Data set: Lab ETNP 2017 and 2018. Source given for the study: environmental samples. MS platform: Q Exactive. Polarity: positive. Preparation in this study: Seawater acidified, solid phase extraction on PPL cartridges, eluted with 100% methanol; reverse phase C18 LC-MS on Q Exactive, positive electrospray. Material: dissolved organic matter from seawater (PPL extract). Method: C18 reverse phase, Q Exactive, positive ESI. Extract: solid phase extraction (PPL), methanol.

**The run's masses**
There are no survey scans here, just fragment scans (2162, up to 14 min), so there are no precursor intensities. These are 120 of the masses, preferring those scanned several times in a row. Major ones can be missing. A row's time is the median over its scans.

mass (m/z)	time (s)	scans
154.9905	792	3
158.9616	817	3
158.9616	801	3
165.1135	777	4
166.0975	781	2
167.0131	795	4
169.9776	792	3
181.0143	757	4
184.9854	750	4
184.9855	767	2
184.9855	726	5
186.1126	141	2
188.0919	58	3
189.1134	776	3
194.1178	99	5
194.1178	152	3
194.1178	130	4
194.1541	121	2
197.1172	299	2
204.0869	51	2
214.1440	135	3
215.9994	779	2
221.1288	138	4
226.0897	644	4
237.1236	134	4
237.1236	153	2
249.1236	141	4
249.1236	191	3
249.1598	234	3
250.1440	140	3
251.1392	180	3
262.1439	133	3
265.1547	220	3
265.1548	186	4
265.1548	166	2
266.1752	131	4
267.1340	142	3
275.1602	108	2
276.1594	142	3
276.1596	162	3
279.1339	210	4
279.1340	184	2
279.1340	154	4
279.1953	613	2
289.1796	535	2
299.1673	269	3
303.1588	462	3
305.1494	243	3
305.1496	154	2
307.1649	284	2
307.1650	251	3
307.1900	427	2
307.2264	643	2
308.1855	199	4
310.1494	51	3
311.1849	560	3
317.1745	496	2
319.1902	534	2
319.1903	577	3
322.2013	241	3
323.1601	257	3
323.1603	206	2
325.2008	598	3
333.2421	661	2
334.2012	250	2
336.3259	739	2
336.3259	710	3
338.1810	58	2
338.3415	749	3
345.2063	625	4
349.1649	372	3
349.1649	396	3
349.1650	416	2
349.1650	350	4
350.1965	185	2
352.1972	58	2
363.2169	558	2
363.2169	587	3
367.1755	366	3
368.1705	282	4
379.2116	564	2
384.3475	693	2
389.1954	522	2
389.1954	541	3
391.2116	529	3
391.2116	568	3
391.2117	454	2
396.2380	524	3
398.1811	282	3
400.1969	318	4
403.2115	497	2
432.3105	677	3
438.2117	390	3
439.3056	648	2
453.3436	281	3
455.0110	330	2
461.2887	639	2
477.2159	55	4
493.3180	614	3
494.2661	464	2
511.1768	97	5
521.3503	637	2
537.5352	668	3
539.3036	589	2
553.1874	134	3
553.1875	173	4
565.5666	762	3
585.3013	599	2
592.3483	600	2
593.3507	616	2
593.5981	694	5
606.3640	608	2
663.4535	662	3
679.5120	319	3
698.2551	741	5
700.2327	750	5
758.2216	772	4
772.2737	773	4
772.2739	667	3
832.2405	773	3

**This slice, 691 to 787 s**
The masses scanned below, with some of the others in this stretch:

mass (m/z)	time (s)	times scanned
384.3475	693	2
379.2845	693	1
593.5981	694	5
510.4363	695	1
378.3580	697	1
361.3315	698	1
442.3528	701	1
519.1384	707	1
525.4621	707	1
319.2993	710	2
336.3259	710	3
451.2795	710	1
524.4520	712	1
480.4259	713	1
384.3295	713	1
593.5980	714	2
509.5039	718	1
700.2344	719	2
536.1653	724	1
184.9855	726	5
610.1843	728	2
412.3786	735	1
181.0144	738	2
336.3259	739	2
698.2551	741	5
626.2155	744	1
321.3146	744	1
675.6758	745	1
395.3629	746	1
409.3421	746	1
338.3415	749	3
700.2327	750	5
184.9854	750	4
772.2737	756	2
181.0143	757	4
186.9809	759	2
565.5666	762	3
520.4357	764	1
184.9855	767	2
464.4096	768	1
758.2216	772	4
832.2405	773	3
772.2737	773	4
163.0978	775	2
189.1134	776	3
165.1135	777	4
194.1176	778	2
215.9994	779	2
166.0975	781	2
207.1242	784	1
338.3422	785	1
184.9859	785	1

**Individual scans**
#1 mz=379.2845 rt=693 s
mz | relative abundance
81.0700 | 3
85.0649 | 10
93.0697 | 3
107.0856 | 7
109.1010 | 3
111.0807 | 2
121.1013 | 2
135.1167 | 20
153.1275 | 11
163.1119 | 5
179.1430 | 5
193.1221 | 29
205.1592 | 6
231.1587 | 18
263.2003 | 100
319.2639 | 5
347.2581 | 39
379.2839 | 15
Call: Ion formula C23H39O4+; adduct and structure open.
Fragment ions: 85.0649 C5H9O+; 107.0856 C8H11+; 135.1167 C10H15+; 153.1275 C10H17O+; 163.1119 C11H15O+; 179.1430 C12H19O+; 193.1221 C12H17O2+; 205.1592 C14H21O+; 231.1587 C12H23O4+; 263.2003 C17H27O2+; 319.2639 C21H35O2+; 347.2581 C22H35O3+; 379.2839 C23H39O4+ (precursor)

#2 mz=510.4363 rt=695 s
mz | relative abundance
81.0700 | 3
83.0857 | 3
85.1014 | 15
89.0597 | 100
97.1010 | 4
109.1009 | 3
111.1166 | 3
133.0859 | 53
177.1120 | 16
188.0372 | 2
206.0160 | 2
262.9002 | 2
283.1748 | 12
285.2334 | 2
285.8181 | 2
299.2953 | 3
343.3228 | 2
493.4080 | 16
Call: Likely formula C27H56O7 ([M+NH4]+, ion C27H60NO7+). Class: Organooxygen compounds.
Fragment ions: 85.1014 C6H13+; 97.1010 C7H13+; 283.1748 C12H27O7+; 493.4080 C27H57O7+
Candidates for C27H56O7 [M+NH4]+, with the chance of each: CCCCCCCCCCCCCCCOCCOCCOCCOCCOCCOCCO 0.50; something else 0.50

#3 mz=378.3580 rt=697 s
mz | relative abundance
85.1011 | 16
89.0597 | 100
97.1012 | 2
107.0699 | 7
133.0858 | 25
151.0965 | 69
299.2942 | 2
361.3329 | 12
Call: Tentatively 2-[2-(2-pentadecoxyethoxy)ethoxy]ethanol, CCCCCCCCCCCCCCCOCCOCCOCCO or a related isomer (C21H44O4, [M+NH4]+). Class: Organooxygen compounds.
Fragment ions: 85.1011 C6H13+; 107.0699 C4H11O3+; 151.0965 C6H15O4+; 361.3329 C21H45O4+

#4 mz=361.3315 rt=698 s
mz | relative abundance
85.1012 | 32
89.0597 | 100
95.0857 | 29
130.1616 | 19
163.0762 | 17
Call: Appears at about the same time as scan 3, and together they fit one molecule, C21H44O4, as [M+NH4]+ there and [M+H]+ here. So this ion is probably C21H45O4+.
Fragment ions: 85.1012 C6H13+; 95.0857 C7H11+
Candidates for C21H44O4 [M+H]+, with the chance of each: 2-[2-(2-pentadecoxyethoxy)ethoxy]ethanol, CCCCCCCCCCCCCCCOCCOCCOCCO 0.18; CCCC(C)(CC)CCOCCOCCOCCOC(C)(C)CCC 0.07; something else 0.75

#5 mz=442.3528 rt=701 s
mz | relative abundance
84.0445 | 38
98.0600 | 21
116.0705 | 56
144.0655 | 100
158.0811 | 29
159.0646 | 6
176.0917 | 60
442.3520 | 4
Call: Ion formula C25H48NO5+; adduct and structure open. Class: Carboxylic acids and derivatives.
Fragment ions: 84.0445 C4H6NO+; 98.0600 C5H8NO+; 116.0705 C5H10NO2+; 144.0655 C6H10NO3+; 158.0811 C7H12NO3+; 159.0646 C7H11O4+; 176.0917 C7H14NO4+; 442.3520 C25H48NO5+ (precursor)

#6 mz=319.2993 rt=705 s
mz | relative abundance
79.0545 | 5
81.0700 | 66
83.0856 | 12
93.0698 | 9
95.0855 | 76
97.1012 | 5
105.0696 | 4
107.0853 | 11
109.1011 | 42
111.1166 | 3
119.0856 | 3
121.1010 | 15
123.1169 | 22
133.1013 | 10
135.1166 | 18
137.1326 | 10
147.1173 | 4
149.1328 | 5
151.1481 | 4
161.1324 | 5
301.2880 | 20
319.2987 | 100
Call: Ion formula C22H39O+; adduct and structure open.
Fragment ions: 79.0545 C6H7+; 81.0700 C6H9+; 83.0856 C6H11+; 93.0698 C7H9+; 95.0855 C7H11+; 97.1012 C7H13+; 105.0696 C8H9+; 107.0853 C8H11+; 109.1011 C8H13+; 111.1166 C8H15+; 119.0856 C9H11+; 123.1169 C9H15+; 135.1166 C10H15+; 137.1326 C10H17+; 147.1173 C11H15+; 149.1328 C11H17+; 151.1481 C11H19+; 161.1324 C12H17+; 301.2880 C22H37+; 319.2987 C22H39O+ (precursor)

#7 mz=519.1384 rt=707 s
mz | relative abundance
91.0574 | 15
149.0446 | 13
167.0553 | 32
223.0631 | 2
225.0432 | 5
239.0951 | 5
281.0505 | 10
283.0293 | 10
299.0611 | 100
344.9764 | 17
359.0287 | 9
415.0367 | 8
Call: Likely siloxane background ion.

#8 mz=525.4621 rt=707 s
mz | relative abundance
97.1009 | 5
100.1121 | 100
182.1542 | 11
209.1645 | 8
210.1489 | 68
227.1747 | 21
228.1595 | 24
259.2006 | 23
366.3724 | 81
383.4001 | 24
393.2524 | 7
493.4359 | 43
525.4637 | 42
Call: Likely formula C31H60N2O4 ([M+H]+, ion C31H61N2O4+).
Fragment ions: 97.1009 C7H13+; 100.1121 C6H14N+; 182.1542 C11H20NO+; 209.1645 C12H21N2O+; 210.1489 C12H20NO2+; 227.1747 C12H23N2O2+; 228.1595 C12H22NO3+; 259.2006 C13H27N2O3+; 366.3724 C24H48NO+; 383.4001 C24H51N2O+; 493.4359 C30H57N2O3+; 525.4637 C31H61N2O4+ (precursor)

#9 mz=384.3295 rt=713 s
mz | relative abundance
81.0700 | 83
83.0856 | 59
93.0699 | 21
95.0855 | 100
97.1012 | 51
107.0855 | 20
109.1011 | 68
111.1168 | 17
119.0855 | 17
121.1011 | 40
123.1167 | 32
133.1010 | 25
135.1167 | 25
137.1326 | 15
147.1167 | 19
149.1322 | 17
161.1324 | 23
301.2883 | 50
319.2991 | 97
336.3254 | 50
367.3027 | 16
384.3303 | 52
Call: Likely formula C23H45NOS ([M+H]+, ion C23H46NOS+).
Fragment ions: 81.0700 C6H9+; 83.0856 C6H11+; 93.0699 C7H9+; 95.0855 C7H11+; 97.1012 C7H13+; 107.0855 C8H11+; 109.1011 C8H13+; 111.1168 C8H15+; 119.0855 C9H11+; 123.1167 C9H15+; 135.1167 C10H15+; 137.1326 C10H17+; 147.1167 C11H15+; 149.1322 C11H17+; 161.1324 C12H17+; 301.2883 C22H37+; 319.2991 C22H39O+; 336.3254 C22H42NO+; 367.3027 C23H43OS+; 384.3303 C23H46NOS+ (precursor)

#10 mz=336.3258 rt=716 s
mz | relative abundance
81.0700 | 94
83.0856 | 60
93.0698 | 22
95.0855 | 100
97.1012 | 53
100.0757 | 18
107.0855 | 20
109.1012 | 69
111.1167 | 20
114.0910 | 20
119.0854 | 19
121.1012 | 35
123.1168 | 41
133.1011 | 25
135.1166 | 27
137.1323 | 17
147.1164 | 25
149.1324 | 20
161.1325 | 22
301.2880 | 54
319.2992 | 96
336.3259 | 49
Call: Ion formula C22H42NO+; adduct and structure open.
Fragment ions: 81.0700 C6H9+; 83.0856 C6H11+; 93.0698 C7H9+; 95.0855 C7H11+; 97.1012 C7H13+; 100.0757 C5H10NO+; 107.0855 C8H11+; 109.1012 C8H13+; 111.1167 C8H15+; 114.0910 C6H12NO+; 119.0854 C9H11+; 123.1168 C9H15+; 135.1166 C10H15+; 137.1323 C10H17+; 147.1164 C11H15+; 149.1324 C11H17+; 161.1325 C12H17+; 301.2880 C22H37+; 319.2992 C22H39O+; 336.3259 C22H42NO+ (precursor)

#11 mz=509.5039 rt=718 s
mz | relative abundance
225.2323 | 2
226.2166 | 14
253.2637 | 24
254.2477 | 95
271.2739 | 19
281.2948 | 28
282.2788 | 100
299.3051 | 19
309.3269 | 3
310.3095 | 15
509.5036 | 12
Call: Likely formula C32H64N2O2 ([M+H]+, ion C32H65N2O2+). Class: Fatty Acyls.
Fragment ions: 226.2166 C14H28NO+; 253.2637 C16H33N2+; 254.2477 C16H32NO+; 271.2739 C16H35N2O+; 281.2948 C18H37N2+; 282.2788 C18H36NO+; 299.3051 C18H39N2O+; 310.3095 C20H40NO+; 509.5036 C32H65N2O2+ (precursor)
Candidates for C32H64N2O2 [M+H]+, with the chance of each: N-[2-(tetradecanoylamino)ethyl]hexadecanamide, CCCCCCCCCCCCCCCC(=O)NCCNC(=O)CCCCCCCCCCCCC 0.50; something else 0.50

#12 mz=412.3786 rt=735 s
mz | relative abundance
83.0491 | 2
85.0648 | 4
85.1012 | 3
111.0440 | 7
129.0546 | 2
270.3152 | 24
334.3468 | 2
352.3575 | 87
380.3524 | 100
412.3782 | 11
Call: Likely formula C25H49NO3 ([M+H]+, ion C25H50NO3+). Class: Fatty Acyls.
Fragment ions: 85.0648 C5H9O+; 111.0440 C6H7O2+; 270.3152 C18H40N+; 352.3575 C23H46NO+; 380.3524 C24H46NO2+; 412.3782 C25H50NO3+ (precursor)
Candidates for C25H49NO3 [M+H]+, with the chance of each: CCCCCCCCCCCCCCCCCCNC(=O)CCCCC(=O)OC (in silico) 0.07; CCCCCCCCCCCCCCCCCCNC(=O)CCCCCC(=O)O (in silico) 0.05; something else 0.88

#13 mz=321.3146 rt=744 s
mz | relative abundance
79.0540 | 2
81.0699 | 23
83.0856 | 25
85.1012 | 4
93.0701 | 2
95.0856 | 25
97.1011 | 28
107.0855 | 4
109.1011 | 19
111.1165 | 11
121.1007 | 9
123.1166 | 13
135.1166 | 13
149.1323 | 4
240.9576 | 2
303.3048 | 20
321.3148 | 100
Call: Ion formula C22H41O+; adduct and structure open. Possibly formed in the source.
Fragment ions: 79.0540 C6H7+; 81.0699 C6H9+; 83.0856 C6H11+; 85.1012 C6H13+; 93.0701 C7H9+; 95.0856 C7H11+; 97.1011 C7H13+; 107.0855 C8H11+; 109.1011 C8H13+; 111.1165 C8H15+; 123.1166 C9H15+; 135.1166 C10H15+; 149.1323 C11H17+; 303.3048 C22H39+; 321.3148 C22H41O+ (precursor)

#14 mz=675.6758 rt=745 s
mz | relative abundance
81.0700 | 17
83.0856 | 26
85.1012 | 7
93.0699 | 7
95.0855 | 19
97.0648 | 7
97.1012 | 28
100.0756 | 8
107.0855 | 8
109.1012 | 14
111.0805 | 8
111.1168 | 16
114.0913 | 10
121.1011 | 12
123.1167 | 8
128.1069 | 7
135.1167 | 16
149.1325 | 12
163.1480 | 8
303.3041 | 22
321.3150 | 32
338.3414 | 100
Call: Ion formula C44H87N2O2+; adduct and structure open. Class: Fatty Acyls.
Fragment ions: 81.0700 C6H9+; 83.0856 C6H11+; 85.1012 C6H13+; 93.0699 C7H9+; 95.0855 C7H11+; 97.0648 C6H9O+; 97.1012 C7H13+; 100.0756 C5H10NO+; 107.0855 C8H11+; 109.1012 C8H13+; 111.0805 C7H11O+; 111.1168 C8H15+; 114.0913 C6H12NO+; 123.1167 C9H15+; 128.1069 C7H14NO+; 135.1167 C10H15+; 149.1325 C11H17+; 163.1480 C12H19+; 303.3041 C22H39+; 321.3150 C22H41O+; 338.3414 C22H44NO+

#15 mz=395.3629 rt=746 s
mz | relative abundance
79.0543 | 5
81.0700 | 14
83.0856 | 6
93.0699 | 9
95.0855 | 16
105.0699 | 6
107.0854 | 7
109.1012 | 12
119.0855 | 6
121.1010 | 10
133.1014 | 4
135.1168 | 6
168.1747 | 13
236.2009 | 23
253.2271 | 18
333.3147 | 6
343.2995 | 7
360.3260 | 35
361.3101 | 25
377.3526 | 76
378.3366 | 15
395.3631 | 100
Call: Ion formula C24H47N2O2+; adduct and structure open.
Fragment ions: 79.0543 C6H7+; 81.0700 C6H9+; 83.0856 C6H11+; 93.0699 C7H9+; 95.0855 C7H11+; 105.0699 C8H9+; 107.0854 C8H11+; 109.1012 C8H13+; 119.0855 C9H11+; 135.1168 C10H15+; 168.1747 C11H22N+; 236.2009 C15H26NO+; 253.2271 C15H29N2O+; 333.3147 C23H41O+; 360.3260 C24H42NO+; 377.3526 C24H45N2O+; 378.3366 C24H44NO2+; 395.3631 C24H47N2O2+ (precursor)

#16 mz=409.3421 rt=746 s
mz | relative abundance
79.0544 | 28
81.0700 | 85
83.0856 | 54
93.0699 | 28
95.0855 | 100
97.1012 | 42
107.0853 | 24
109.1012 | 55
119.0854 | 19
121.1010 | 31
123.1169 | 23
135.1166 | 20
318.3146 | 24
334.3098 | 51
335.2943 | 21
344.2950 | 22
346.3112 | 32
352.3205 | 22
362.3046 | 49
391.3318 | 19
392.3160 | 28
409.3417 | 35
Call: Ion formula C24H45N2O3+; adduct and structure open.
Fragment ions: 79.0544 C6H7+; 81.0700 C6H9+; 83.0856 C6H11+; 93.0699 C7H9+; 95.0855 C7H11+; 97.1012 C7H13+; 107.0853 C8H11+; 109.1012 C8H13+; 119.0854 C9H11+; 123.1169 C9H15+; 135.1166 C10H15+; 318.3146 C22H40N+; 334.3098 C22H40NO+; 335.2943 C22H39O2+; 344.2950 C23H38NO+; 346.3112 C23H40NO+; 352.3205 C22H42NO2+; 362.3046 C23H40NO2+; 391.3318 C24H43N2O2+; 392.3160 C24H42NO3+; 409.3417 C24H45N2O3+ (precursor)

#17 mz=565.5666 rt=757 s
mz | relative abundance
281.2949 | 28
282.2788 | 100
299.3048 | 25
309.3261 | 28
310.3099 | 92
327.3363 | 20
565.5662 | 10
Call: Likely N-[2-(hexadecanoylamino)ethyl]octadecanamide, CCCCCCCCCCCCCCCCCC(=O)NCCNC(=O)CCCCCCCCCCCCCCC or a close isomer (C36H72N2O2, [M+H]+). Class: Fatty Acyls.
Fragment ions: 281.2949 C18H37N2+; 282.2788 C18H36NO+; 299.3048 C18H39N2O+; 309.3261 C20H41N2+; 310.3099 C20H40NO+; 327.3363 C20H43N2O+; 565.5662 C36H73N2O2+ (precursor)

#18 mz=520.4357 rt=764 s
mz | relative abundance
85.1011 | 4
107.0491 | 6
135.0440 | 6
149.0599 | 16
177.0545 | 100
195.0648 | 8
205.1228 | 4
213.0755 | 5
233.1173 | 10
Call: Likely formula C32H54O4 ([M+NH4]+, ion C32H58NO4+).
Fragment ions: 107.0491 C7H7O+; 135.0440 C8H7O2+; 149.0599 C9H9O2+; 177.0545 C10H9O3+; 195.0648 C10H11O4+; 205.1228 C13H17O2+; 233.1173 C14H17O3+

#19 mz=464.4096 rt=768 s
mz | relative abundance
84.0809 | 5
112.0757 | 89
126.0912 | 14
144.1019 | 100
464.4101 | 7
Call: Ion formula C29H54NO3+; adduct and structure open.
Fragment ions: 84.0809 C5H10N+; 112.0757 C6H10NO+; 126.0912 C7H12NO+; 144.1019 C7H14NO2+; 464.4101 C29H54NO3+ (precursor)

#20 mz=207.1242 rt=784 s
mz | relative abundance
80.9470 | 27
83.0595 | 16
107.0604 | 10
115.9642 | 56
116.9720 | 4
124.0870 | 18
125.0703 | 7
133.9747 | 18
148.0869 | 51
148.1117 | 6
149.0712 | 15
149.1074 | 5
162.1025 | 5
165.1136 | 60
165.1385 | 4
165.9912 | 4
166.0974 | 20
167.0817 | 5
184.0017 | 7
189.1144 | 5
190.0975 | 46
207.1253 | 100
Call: Ion formula C10H15N4O+; adduct and structure open.
Fragment ions: 83.0595 C4H7N2+; 107.0604 C6H7N2+; 124.0870 C6H10N3+; 125.0703 C6H9N2O+; 148.0869 C8H10N3+; 149.0712 C8H9N2O+; 149.1074 C9H13N2+; 162.1025 C9H12N3+; 165.1136 C8H13N4+; 166.0974 C8H12N3O+; 189.1144 C10H13N4+; 190.0975 C10H12N3O+; 207.1253 C10H15N4O+ (precursor)

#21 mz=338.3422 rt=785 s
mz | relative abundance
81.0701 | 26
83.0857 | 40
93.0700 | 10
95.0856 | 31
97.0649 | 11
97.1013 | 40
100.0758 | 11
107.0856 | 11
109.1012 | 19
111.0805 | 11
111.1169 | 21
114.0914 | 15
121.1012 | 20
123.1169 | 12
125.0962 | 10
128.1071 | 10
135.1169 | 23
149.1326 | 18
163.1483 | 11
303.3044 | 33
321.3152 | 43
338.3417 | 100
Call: Likely formula C22H43NO ([M+H]+, ion C22H44NO+).
Fragment ions: 81.0701 C6H9+; 83.0857 C6H11+; 93.0700 C7H9+; 95.0856 C7H11+; 97.0649 C6H9O+; 97.1013 C7H13+; 100.0758 C5H10NO+; 107.0856 C8H11+; 109.1012 C8H13+; 111.0805 C7H11O+; 111.1169 C8H15+; 114.0914 C6H12NO+; 123.1169 C9H15+; 125.0962 C8H13O+; 128.1071 C7H14NO+; 135.1169 C10H15+; 149.1326 C11H17+; 163.1483 C12H19+; 303.3044 C22H39+; 321.3152 C22H41O+; 338.3417 C22H44NO+ (precursor)

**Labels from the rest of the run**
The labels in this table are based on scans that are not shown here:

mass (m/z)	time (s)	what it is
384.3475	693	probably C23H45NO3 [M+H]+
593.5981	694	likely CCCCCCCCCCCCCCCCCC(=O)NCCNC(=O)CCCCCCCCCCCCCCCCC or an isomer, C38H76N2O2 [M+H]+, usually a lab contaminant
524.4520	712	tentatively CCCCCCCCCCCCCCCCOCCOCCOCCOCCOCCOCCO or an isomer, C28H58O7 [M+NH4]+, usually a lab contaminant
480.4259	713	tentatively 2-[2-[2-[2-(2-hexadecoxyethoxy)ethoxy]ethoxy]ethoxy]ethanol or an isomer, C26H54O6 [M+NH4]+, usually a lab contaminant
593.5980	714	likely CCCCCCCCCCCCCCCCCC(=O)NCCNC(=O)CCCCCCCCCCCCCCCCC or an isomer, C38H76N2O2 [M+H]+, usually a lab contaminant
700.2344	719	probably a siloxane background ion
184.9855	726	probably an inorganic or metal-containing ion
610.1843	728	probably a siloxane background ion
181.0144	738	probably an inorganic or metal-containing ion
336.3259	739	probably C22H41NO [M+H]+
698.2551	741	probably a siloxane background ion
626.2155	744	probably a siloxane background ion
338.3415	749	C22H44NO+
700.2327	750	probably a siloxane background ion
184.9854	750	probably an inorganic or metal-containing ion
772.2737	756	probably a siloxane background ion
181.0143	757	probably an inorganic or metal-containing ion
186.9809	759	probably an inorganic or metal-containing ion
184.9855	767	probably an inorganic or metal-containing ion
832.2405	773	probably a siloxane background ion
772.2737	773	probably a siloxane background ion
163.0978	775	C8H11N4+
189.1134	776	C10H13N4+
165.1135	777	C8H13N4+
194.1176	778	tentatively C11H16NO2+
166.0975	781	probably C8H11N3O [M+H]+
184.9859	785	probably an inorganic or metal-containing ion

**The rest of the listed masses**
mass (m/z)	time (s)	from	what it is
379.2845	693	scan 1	C23H39O4+
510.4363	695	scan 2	probably C27H56O7 [M+NH4]+
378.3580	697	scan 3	tentatively 2-[2-(2-pentadecoxyethoxy)ethoxy]ethanol or an isomer, C21H44O4 [M+NH4]+, usually a lab contaminant
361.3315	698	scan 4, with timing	probably [M+H]+ of the molecule that gives 378.3580 (tentatively 2-[2-(2-pentadecoxyethoxy)ethoxy]ethanol or an isomer), usually a lab contaminant
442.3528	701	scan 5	C25H48NO5+
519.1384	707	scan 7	probably a siloxane background ion
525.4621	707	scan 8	probably C31H60N2O4 [M+H]+
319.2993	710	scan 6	C22H39O+
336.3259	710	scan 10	C22H42NO+
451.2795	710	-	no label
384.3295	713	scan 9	probably C23H45NOS [M+H]+
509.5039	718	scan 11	probably C32H64N2O2 [M+H]+
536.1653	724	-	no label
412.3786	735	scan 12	probably C25H49NO3 [M+H]+
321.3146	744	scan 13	C22H41O+
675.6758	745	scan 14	C44H87N2O2+
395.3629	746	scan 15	C24H47N2O2+
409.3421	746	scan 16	C24H45N2O3+
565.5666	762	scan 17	likely N-[2-(hexadecanoylamino)ethyl]octadecanamide or an isomer, C36H72N2O2 [M+H]+, usually a lab contaminant
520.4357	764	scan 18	probably C32H54O4 [M+NH4]+
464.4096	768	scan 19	C29H54NO3+
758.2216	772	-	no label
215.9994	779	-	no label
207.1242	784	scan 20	C10H15N4O+
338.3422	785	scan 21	probably C22H43NO [M+H]+

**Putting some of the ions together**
- At 697 s, 2 masses probably come from one molecule, tentatively 2-[2-(2-pentadecoxyethoxy)ethoxy]ethanol or an isomer (C21H44O4), usually a lab contaminant: 378.3580 [M+NH4]+ and 361.3315 [M+H]+.